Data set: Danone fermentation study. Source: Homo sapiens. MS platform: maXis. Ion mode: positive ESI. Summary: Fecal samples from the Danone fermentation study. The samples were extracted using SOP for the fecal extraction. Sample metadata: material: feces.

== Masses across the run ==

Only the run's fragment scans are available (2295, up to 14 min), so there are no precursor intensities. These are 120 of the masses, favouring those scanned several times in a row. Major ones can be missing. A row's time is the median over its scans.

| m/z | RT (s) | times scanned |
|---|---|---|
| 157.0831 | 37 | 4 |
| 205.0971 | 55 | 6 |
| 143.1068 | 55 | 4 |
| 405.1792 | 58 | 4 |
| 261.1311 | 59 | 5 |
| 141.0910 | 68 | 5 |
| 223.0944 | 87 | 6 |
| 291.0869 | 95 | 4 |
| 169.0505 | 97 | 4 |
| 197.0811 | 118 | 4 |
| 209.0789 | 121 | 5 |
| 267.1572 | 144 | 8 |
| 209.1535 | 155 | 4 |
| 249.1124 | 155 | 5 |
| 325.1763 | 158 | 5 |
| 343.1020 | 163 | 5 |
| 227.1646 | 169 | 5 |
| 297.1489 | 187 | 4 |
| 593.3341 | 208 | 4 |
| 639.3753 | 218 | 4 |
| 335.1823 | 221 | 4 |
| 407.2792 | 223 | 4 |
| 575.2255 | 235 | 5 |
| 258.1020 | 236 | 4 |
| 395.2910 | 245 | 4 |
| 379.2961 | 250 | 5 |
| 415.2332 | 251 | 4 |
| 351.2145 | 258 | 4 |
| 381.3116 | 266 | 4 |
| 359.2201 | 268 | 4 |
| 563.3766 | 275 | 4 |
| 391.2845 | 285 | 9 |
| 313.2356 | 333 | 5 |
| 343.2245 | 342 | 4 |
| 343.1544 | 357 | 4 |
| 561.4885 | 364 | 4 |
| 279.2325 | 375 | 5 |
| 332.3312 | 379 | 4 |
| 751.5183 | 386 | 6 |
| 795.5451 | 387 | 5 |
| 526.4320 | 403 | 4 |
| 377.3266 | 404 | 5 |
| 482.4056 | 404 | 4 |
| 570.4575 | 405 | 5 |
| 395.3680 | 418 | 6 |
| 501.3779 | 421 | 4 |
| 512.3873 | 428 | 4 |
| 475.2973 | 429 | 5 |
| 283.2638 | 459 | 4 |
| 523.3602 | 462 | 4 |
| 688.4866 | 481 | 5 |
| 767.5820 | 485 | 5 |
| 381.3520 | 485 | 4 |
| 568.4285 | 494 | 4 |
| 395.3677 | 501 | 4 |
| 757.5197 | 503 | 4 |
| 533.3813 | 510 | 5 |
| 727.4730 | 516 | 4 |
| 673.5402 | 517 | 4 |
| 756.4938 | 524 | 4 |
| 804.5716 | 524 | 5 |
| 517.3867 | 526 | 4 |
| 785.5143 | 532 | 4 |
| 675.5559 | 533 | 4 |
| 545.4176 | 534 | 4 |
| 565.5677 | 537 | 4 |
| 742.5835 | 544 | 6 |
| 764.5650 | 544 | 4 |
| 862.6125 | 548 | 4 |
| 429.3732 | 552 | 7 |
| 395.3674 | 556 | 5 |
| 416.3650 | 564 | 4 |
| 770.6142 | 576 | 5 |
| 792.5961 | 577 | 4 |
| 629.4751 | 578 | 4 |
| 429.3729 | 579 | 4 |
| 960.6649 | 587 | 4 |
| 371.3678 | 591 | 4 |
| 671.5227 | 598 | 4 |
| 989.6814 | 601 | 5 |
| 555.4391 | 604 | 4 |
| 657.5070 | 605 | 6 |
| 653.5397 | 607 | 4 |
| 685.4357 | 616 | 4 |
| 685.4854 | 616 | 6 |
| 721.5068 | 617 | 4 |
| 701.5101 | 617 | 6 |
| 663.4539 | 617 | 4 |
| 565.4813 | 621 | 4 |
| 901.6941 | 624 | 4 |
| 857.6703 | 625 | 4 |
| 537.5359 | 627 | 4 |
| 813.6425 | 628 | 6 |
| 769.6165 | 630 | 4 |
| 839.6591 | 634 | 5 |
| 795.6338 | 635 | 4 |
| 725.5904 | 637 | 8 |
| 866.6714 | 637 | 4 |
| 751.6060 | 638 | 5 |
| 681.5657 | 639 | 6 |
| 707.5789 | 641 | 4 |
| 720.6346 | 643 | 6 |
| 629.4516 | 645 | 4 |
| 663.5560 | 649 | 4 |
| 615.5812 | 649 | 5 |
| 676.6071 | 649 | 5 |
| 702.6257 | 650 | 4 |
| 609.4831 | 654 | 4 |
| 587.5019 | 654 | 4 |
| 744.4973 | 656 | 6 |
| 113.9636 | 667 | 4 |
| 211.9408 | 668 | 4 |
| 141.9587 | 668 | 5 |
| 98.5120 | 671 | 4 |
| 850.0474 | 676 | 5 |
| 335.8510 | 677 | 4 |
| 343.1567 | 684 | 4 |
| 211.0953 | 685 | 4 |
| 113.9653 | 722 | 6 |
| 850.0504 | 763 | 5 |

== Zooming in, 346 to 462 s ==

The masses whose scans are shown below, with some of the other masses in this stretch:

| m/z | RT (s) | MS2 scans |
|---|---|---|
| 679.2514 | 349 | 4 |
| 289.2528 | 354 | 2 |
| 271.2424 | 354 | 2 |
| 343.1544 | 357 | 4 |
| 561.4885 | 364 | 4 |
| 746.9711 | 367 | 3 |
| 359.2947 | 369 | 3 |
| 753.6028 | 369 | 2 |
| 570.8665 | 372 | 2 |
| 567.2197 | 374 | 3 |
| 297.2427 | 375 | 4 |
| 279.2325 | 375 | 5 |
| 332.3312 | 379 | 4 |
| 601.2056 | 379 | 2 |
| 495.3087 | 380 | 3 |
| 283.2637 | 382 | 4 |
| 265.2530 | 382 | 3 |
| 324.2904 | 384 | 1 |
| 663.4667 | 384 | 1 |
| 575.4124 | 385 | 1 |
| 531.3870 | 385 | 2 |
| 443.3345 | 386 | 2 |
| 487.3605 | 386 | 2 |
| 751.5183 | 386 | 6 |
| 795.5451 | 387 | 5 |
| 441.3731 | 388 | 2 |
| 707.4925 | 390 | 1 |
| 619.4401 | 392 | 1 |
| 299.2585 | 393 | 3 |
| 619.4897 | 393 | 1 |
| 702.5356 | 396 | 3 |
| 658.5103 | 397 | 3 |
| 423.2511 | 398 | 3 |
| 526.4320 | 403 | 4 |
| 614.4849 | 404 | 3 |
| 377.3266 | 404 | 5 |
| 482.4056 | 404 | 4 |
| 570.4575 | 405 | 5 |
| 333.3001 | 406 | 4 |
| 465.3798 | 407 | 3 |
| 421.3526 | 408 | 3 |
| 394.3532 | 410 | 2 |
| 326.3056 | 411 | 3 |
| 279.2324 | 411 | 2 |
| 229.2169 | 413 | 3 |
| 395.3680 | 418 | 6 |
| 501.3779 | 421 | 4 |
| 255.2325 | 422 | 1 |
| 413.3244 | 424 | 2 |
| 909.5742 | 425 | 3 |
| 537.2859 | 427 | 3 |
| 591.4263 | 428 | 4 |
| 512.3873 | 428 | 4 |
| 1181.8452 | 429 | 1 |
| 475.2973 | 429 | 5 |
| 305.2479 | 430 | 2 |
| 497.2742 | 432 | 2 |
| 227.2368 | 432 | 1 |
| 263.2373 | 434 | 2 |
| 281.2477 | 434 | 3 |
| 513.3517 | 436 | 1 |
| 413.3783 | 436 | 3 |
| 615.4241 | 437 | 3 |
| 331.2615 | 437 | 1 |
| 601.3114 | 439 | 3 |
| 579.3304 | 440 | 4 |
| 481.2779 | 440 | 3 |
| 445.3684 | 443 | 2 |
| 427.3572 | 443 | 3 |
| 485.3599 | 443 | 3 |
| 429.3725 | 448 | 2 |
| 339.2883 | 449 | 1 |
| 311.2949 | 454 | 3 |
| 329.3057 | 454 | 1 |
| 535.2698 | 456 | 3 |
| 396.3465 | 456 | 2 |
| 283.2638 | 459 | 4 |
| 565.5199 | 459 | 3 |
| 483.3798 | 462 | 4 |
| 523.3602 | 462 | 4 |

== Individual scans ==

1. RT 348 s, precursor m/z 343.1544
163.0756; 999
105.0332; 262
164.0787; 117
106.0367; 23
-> Likely Di(propylene glycol) dibenzoate, CC(COCC(C)OC(=O)c1ccccc1)OC(=O)c1ccccc1 or a close isomer (C20H22O5, [M+H]+). (p = 0.84). Class: Benzene and substituted derivatives.
Ranked candidates for C20H22O5 [M+H]+:
Di(propylene glycol) dibenzoate, CC(COCC(C)OC(=O)c1ccccc1)OC(=O)c1ccccc1: 34%
2-(2-benzoyloxypropoxy)propyl benzoate, CC(COC(=O)c1ccccc1)OCC(C)OC(=O)c1ccccc1: 11%
3-(3-benzoyloxypropoxy)propyl benzoate, O=C(OCCCOCCCOC(=O)c1ccccc1)c1ccccc1: 10%
2-(1-benzoyloxypropan-2-yloxy)propyl benzoate, CC(COC(=O)c1ccccc1)OC(C)COC(=O)c1ccccc1: 9%
something else: 36%
Fragment ions:
163.0756: C10H11O2+
105.0332: C7H5O+

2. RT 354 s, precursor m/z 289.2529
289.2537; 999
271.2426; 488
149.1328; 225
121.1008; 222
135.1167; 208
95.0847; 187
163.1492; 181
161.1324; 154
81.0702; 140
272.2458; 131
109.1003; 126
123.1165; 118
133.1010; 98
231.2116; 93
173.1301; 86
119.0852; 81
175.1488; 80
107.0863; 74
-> Likely formula C20H32O ([M+H]+, ion C20H33O+). (p = 0.82).
Fragment ions:
289.2537: C20H33O+ precursor
271.2426: C20H31+
231.2116: C17H27+
175.1488: C13H19+
163.1492: C12H19+
161.1324: C12H17+
149.1328: C11H17+
135.1167: C10H15+
133.1010: C10H13+
123.1165: C9H15+
121.1008: C9H13+
119.0852: C9H11+
107.0863: C8H11+
95.0847: C7H11+
81.0702: C6H9+

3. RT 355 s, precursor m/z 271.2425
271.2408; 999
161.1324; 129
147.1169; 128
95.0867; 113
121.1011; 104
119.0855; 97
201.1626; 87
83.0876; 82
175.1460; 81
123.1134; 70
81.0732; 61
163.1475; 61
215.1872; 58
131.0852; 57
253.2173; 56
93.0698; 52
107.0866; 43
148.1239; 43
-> Ion formula C20H31+; adduct and structure open.

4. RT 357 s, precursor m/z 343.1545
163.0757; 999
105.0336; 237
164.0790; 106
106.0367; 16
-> Likely Di(propylene glycol) dibenzoate, CC(COCC(C)OC(=O)c1ccccc1)OC(=O)c1ccccc1 or a close isomer (C20H22O5, [M+H]+). (p = 0.84). Class: Benzene and substituted derivatives.
Ranked candidates for C20H22O5 [M+H]+:
Di(propylene glycol) dibenzoate, CC(COCC(C)OC(=O)c1ccccc1)OC(=O)c1ccccc1: 34%
2-(2-benzoyloxypropoxy)propyl benzoate, CC(COC(=O)c1ccccc1)OCC(C)OC(=O)c1ccccc1: 11%
3-(3-benzoyloxypropoxy)propyl benzoate, O=C(OCCCOCCCOC(=O)c1ccccc1)c1ccccc1: 10%
2-(1-benzoyloxypropan-2-yloxy)propyl benzoate, CC(COC(=O)c1ccccc1)OC(C)COC(=O)c1ccccc1: 9%
something else: 36%
Fragment ions:
163.0757: C10H11O2+
105.0336: C7H5O+

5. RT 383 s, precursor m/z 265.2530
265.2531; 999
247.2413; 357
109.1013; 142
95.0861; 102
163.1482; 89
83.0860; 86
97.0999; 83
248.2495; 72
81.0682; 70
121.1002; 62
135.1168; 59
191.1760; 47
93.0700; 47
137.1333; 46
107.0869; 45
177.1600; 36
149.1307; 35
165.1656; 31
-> Ion formula C18H33O+; adduct and structure open. (p = 1.00). Class: Fatty Acyls.
Fragment ions:
265.2531: C18H33O+ precursor
247.2413: C18H31+
163.1482: C12H19+
137.1333: C10H17+
135.1168: C10H15+
109.1013: C8H13+
95.0861: C7H11+
93.0700: C7H9+
83.0860: C6H11+

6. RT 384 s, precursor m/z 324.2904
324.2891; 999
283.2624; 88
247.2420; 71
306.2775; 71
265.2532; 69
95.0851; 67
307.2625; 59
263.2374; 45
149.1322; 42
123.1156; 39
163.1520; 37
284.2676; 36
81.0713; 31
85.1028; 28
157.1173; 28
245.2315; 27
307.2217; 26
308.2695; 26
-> Ion formula C20H38NO2+; adduct and structure open.

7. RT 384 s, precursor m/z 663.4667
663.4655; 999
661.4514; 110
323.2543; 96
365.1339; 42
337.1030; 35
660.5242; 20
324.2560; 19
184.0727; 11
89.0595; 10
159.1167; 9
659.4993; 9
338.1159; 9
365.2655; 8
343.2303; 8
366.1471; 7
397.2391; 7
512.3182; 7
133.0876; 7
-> Tentative composition C33H68NaO11+. This ion alone may not settle the call.

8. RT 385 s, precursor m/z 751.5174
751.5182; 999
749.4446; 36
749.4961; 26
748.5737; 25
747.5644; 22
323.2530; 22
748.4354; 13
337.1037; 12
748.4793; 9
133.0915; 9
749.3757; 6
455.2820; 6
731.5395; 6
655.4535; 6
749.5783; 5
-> Tentative composition C37H76NaO13+. This ion alone may not settle the call.

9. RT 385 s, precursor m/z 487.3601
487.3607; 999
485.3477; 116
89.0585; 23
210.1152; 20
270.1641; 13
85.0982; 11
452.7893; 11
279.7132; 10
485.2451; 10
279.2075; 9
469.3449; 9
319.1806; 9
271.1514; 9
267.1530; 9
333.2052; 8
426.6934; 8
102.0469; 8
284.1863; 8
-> Tentative composition C25H52NaO7+. This ion alone may not settle the call.

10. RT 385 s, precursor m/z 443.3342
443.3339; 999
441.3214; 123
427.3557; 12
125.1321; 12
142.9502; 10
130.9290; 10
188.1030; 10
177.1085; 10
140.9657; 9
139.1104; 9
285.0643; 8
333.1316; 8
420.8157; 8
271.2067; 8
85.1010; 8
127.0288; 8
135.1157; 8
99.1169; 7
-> Tentative composition C23H48NaO6+. This ion alone may not settle the call.

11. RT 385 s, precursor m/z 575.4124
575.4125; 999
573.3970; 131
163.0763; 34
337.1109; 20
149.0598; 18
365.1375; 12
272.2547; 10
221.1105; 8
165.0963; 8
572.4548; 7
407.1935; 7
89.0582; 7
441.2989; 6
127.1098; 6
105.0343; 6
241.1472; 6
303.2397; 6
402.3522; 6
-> Tentative composition C29H60NaO9+. This ion alone may not settle the call.

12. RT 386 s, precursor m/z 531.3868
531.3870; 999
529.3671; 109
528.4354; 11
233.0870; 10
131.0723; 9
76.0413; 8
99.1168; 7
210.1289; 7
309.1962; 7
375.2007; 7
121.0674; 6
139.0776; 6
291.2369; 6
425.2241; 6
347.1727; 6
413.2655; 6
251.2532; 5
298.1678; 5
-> Tentative composition C27H56NaO8+. This ion alone may not settle the call.

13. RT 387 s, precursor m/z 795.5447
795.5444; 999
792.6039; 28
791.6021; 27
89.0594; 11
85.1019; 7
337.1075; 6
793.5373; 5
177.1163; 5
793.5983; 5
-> Tentative composition C39H80NaO14+. This ion alone may not settle the call.

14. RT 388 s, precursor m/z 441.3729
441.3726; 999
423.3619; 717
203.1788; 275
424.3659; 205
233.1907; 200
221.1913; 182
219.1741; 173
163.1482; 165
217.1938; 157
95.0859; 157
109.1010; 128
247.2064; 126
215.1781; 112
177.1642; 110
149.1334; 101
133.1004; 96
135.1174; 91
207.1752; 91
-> Ion formula C30H49O2+; adduct and structure open. (p = 1.00).
Fragment ions:
441.3726: C30H49O2+ precursor
423.3619: C30H47O+
247.2064: C17H27O+
233.1907: C16H25O+
221.1913: C15H25O+
219.1741: C15H23O+
207.1752: C14H23O+
203.1788: C15H23+
177.1642: C13H21+
163.1482: C12H19+
149.1334: C11H17+
135.1174: C10H15+
133.1004: C10H13+
109.1010: C8H13+
95.0859: C7H11+

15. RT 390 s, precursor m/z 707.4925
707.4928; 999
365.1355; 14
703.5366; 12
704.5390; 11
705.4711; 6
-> Tentative composition C35H72NaO12+. This ion alone may not settle the call.

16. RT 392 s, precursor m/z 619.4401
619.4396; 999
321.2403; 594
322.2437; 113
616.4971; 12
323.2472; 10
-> Likely formula C31H64O10 ([M+Na]+, ion C31H64NaO10+). (p = 0.88) Class: Organooxygen compounds. This ion alone may not settle the call.

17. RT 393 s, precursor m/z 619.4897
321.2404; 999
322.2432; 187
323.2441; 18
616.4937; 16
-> Tentative composition C36H68NaO6+. (p = 0.82).
Fragment ions:
321.2404: C18H34NaO3+

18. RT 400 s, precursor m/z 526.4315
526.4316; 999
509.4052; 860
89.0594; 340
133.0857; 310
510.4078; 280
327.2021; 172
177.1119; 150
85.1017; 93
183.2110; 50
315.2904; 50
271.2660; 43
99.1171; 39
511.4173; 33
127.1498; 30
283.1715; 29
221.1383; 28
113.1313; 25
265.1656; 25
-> Likely formula C27H56O8 ([M+NH4]+, ion C27H60NO8+). (p = 0.92). Class: Organooxygen compounds.
Ranked candidates for C27H56O8 [M+NH4]+:
CCCCCCCCCCCCCOCCOCCOCCOCCOCCOCCOCCO: 23%
CC(C)CCCCCCCCCCOCCOCCOCCOCCOCCOCCOCCO: 16%
something else: 61%
Fragment ions:
526.4316: C27H60NO8+ precursor
509.4052: C27H57O8+
327.2021: C14H31O8+
183.2110: C13H27+
99.1171: C7H15+
85.1017: C6H13+

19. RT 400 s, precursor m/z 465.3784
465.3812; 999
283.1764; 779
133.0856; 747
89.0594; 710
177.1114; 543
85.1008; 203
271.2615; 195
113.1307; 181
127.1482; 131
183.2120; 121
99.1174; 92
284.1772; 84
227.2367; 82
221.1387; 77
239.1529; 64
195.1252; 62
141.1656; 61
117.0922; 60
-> Likely formula C25H52O7 ([M+H]+, ion C25H53O7+). (p = 0.99).
Ranked candidates for C25H52O7 [M+H]+:
CCCCCCCCCCCCCOCCOCCOCCOCCOCCOCCO: 34%
CC(C)CCCCCCCCCCOCCOCCOCCOCCOCCOCCO: 13%
something else: 53%
Fragment ions:
465.3812: C25H53O7+ precursor
283.1764: C12H27O7+
227.2367: C15H31O+
127.1482: C9H19+
99.1174: C7H15+
85.1008: C6H13+

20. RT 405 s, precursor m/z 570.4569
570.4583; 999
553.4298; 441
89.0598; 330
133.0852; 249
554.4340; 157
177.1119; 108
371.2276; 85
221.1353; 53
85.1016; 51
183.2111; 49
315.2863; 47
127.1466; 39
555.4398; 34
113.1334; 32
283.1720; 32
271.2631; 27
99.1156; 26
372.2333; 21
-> Likely formula C29H60O9 ([M+NH4]+, ion C29H64NO9+). (p = 0.97). Class: Organooxygen compounds.
Ranked candidates for C29H60O9 [M+NH4]+:
CCCCCCCCCCCCCOCCOCCOCCOCCOCCOCCOCCOCCO: 33%
CC(C)CCCCCCCCCCOCCOCCOCCOCCOCCOCCOCCOCCO: 7%
something else: 60%
Fragment ions:
570.4583: C29H64NO9+ precursor
553.4298: C29H61O9+
371.2276: C16H35O9+
271.2631: C17H35O2+
183.2111: C13H27+
177.1119: C8H17O4+
133.0852: C6H13O3+
113.1334: C8H17+
89.0598: C4H9O2+
85.1016: C6H13+

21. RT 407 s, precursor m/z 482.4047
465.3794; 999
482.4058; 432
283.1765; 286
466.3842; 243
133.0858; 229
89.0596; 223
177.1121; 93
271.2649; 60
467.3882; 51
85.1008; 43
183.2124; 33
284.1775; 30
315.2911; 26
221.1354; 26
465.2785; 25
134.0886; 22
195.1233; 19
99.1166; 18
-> Appears at about the same time as scan 19, and the two masses fit one molecule, C25H52O7, as [M+H]+ there and [M+NH4]+ here. The ion is then C25H56NO7+.
Ranked candidates for C25H52O7 [M+NH4]+:
CCCCCCCCCCCCCOCCOCCOCCOCCOCCOCCO: 33%
CC(C)CCCCCCCCCCOCCOCCOCCOCCOCCOCCO: 15%
something else: 52%
Fragment ions:
482.4058: C25H56NO7+ precursor
465.3794: C25H53O7+
283.1765: C12H27O7+
85.1008: C6H13+

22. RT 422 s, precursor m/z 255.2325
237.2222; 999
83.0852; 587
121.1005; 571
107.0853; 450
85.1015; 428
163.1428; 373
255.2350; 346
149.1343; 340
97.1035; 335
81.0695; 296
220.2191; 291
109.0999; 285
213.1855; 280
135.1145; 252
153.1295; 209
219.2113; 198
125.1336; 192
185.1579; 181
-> Ion formula C16H31O2+; adduct and structure open. (p = 1.00).
Fragment ions:
255.2350: C16H31O2+ precursor
237.2222: C16H29O+
219.2113: C16H27+
213.1855: C13H25O2+
125.1336: C9H17+
121.1005: C9H13+
107.0853: C8H11+
85.1015: C6H13+
83.0852: C6H11+
81.0695: C6H9+

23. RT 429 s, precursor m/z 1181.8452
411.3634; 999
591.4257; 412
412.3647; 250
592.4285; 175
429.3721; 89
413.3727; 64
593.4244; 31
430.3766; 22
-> Ion formula C70H117O14+; adduct and structure open. (p = 0.92). Class: Steroids and steroid derivatives.
Fragment ions:
429.3721: C29H49O2+
411.3634: C29H47O+

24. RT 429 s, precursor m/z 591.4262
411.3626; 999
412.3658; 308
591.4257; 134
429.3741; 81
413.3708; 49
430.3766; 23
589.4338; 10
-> Likely formula C35H58O7 ([M+H]+, ion C35H59O7+). (p = 0.95).
Ranked candidates for C35H58O7 [M+H]+:
CCC(CCC(C)C1CCC2C3C(=O)C=C4CC(OC5OC(CO)C(O)C(O)C5O)CCC4(C)C3CCC12C)C(C)C: 47%
something else: 53%
Fragment ions:
591.4257: C35H59O7+ precursor
429.3741: C29H49O2+
411.3626: C29H47O+

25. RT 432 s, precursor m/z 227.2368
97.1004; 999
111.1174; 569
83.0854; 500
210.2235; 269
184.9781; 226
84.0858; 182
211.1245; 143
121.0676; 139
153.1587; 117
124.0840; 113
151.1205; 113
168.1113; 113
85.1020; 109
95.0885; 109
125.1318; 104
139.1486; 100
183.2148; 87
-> Likely formula C15H30O ([M+H]+, ion C15H31O+). (p = 0.75).
Fragment ions:
139.1486: C10H19+
125.1318: C9H17+
111.1174: C8H15+
97.1004: C7H13+
85.1020: C6H13+
83.0854: C6H11+

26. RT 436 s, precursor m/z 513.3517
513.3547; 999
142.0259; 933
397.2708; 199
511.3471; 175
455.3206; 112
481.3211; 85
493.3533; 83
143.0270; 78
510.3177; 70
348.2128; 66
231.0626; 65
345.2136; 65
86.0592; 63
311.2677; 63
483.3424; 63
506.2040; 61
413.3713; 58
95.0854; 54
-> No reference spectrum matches. No formula scored well. Fragments with one fitting formula: 95.0854 C7H11+.

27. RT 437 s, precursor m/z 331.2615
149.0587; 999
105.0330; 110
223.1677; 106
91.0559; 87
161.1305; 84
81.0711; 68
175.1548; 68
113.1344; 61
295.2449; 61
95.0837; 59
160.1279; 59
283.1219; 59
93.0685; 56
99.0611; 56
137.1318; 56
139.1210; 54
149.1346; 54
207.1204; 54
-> Ion formula C22H35O2+; adduct and structure open. A better scan would help confirm this.

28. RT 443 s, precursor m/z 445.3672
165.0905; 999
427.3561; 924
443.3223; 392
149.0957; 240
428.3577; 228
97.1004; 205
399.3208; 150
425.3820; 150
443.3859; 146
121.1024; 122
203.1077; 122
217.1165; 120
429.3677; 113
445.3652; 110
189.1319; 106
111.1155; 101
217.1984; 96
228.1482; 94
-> Ion formula C29H49O3+; adduct and structure open. (p = 0.92).
Fragment ions:
445.3652: C29H49O3+ precursor
427.3561: C29H47O2+
203.1077: C13H15O2+
165.0905: C10H13O2+
149.0957: C10H13O+
97.1004: C7H13+

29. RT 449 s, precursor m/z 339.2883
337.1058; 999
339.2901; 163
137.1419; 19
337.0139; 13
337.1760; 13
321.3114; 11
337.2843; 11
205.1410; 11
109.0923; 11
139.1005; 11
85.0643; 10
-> Tentative composition C19H40NaO3+. This ion alone may not settle the call. Some main peaks are unassigned, so the spectrum may be mixed.

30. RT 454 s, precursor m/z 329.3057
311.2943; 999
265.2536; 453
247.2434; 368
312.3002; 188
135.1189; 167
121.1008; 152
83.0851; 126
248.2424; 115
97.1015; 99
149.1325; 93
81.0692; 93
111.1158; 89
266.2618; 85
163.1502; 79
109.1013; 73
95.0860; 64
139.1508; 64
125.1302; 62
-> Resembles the [M+H]+ spectrum of Methyl 12-hydroxyoctadecanoate (CCCCCCC(O)CCCCCCCCCCC(=O)OC, m/z 315.2894); the precursor differs by +CH2. Formula C20H40O3, [M+H]+. Probably one more CH2 (methylated form or homolog); the site is not known. The formula is firmer than the structure.
Fragment ions:
311.2943: C20H39O2+
265.2536: C18H33O+
247.2434: C18H31+
149.1325: C11H17+
121.1008: C9H13+
109.1013: C8H13+
97.1015: C7H13+
95.0860: C7H11+
83.0851: C6H11+
81.0692: C6H9+

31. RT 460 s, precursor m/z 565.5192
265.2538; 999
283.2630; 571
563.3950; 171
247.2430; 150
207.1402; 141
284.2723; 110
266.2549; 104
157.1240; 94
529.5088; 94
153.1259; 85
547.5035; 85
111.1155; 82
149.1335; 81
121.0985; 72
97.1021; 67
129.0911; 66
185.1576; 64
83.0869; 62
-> Ion formula C36H69O4+; adduct and structure open. (p = 1.00). Class: Fatty Acyls.
Fragment ions:
283.2630: C18H35O2+
265.2538: C18H33O+
247.2430: C18H31+
149.1335: C11H17+
129.0911: C7H13O2+
97.1021: C7H13+

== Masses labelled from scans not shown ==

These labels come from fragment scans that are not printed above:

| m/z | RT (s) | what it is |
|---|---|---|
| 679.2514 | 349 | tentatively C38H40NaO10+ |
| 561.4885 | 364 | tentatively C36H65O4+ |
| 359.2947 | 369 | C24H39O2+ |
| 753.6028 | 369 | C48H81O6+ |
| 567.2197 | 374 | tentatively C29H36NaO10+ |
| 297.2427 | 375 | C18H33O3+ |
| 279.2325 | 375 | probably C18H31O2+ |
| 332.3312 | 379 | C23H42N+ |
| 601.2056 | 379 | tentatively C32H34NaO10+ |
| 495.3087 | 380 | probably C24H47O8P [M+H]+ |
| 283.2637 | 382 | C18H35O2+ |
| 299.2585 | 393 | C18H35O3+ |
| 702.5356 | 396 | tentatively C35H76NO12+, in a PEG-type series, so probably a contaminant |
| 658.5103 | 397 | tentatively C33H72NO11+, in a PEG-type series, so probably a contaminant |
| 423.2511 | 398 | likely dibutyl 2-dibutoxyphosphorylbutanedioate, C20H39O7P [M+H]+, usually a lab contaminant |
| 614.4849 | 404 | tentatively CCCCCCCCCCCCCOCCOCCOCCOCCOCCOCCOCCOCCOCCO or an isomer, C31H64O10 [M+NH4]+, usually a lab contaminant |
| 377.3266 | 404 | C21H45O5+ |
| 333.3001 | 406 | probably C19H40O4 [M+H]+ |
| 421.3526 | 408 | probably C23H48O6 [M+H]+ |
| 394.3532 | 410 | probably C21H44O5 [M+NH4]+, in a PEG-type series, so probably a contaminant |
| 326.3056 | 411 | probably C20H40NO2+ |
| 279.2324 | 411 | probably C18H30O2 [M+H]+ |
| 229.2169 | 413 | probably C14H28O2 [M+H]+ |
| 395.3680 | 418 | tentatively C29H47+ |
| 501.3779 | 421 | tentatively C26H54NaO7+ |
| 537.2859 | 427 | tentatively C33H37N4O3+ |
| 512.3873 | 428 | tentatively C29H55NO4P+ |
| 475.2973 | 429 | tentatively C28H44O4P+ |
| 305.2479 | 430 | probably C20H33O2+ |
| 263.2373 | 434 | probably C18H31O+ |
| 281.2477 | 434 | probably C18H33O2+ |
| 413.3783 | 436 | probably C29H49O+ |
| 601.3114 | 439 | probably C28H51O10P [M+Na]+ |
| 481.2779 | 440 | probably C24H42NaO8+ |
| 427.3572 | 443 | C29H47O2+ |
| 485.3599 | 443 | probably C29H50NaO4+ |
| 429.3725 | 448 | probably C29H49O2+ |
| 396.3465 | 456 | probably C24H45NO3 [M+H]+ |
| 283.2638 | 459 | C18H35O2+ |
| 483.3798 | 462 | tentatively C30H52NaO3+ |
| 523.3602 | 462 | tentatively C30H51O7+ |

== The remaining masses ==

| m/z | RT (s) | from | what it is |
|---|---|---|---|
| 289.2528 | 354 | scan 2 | probably C20H32O [M+H]+ |
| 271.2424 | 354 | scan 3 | probably C20H31+ |
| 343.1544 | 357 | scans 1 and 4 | likely Di(propylene glycol) dibenzoate or an isomer, C20H22O5 [M+H]+, usually a lab contaminant |
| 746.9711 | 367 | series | likely a PEG-type polymer or detergent, one of a series 44.026 Da apart in neutral mass |
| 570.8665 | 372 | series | likely a PEG-type polymer or detergent, one of a series 44.026 Da apart in neutral mass |
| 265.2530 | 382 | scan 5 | C18H33O+ |
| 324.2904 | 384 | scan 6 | probably C20H38NO2+ |
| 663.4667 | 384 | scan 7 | tentatively C33H68NaO11+, in a PEG-type series, so probably a contaminant |
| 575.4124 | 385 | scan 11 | tentatively C29H60NaO9+, in a PEG-type series, so probably a contaminant |
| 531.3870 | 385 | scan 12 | tentatively C27H56NaO8+, in a PEG-type series, so probably a contaminant |
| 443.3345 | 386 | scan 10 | tentatively C23H48NaO6+, in a PEG-type series, so probably a contaminant |
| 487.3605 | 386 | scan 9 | tentatively C25H52NaO7+, in a PEG-type series, so probably a contaminant |
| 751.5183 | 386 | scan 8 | tentatively C37H76NaO13+, in a PEG-type series, so probably a contaminant |
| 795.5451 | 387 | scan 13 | tentatively C39H80NaO14+, in a PEG-type series, so probably a contaminant |
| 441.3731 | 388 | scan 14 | C30H49O2+ |
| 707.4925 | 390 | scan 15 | tentatively C35H72NaO12+, in a PEG-type series, so probably a contaminant |
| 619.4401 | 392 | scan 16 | probably C31H64O10 [M+Na]+, in a PEG-type series, so probably a contaminant |
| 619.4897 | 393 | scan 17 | tentatively C36H68NaO6+ |
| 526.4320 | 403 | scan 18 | probably C27H56O8 [M+NH4]+, in a PEG-type series, so probably a contaminant |
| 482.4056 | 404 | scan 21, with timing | probably [M+NH4]+ of the molecule that gives 465.3798 (C25H52O7) |
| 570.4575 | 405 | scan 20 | probably C29H60O9 [M+NH4]+, in a PEG-type series, so probably a contaminant |
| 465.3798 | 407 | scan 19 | probably C25H52O7 [M+H]+ |
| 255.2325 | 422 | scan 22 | C16H31O2+ |
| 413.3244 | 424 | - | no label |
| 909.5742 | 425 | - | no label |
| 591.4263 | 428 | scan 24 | probably C35H58O7 [M+H]+ |
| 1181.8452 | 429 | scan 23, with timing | probably [2M+H]+ of the molecule that gives 591.4263 (C35H58O7) |
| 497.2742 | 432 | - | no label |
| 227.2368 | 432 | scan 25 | probably C15H30O [M+H]+ |
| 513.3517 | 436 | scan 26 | no label |
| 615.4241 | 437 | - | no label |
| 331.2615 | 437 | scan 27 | probably C22H35O2+ |
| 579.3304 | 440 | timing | probably [M+H]+ of the molecule that gives 601.3114 (C28H51O10P) |
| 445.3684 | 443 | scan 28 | C29H49O3+ |
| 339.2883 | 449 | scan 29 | tentatively C19H40NaO3+ (the spectrum may be mixed) |
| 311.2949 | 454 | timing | probably [M+H-H2O]+ of the molecule that gives 329.3057 (C20H40O3) |
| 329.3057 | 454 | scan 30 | probably C20H40O3 [M+H]+ |
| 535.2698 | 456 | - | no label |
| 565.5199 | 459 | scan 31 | C36H69O4+ |

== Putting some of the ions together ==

- At 407 s, 2 masses probably come from one molecule, C25H52O7: 465.3798 [M+H]+ and 482.4056 [M+NH4]+.
- At 428 s, 2 masses probably come from one molecule, C35H58O7: 591.4263 [M+H]+ and 1181.8452 [2M+H]+.
- At 439 s, 2 masses probably come from one molecule, C28H51O10P: 601.3114 [M+Na]+ and 579.3304 [M+H]+.
- At 454 s, 2 masses probably come from one molecule, C20H40O3: 329.3057 [M+H]+ and 311.2949 [M+H-H2O]+.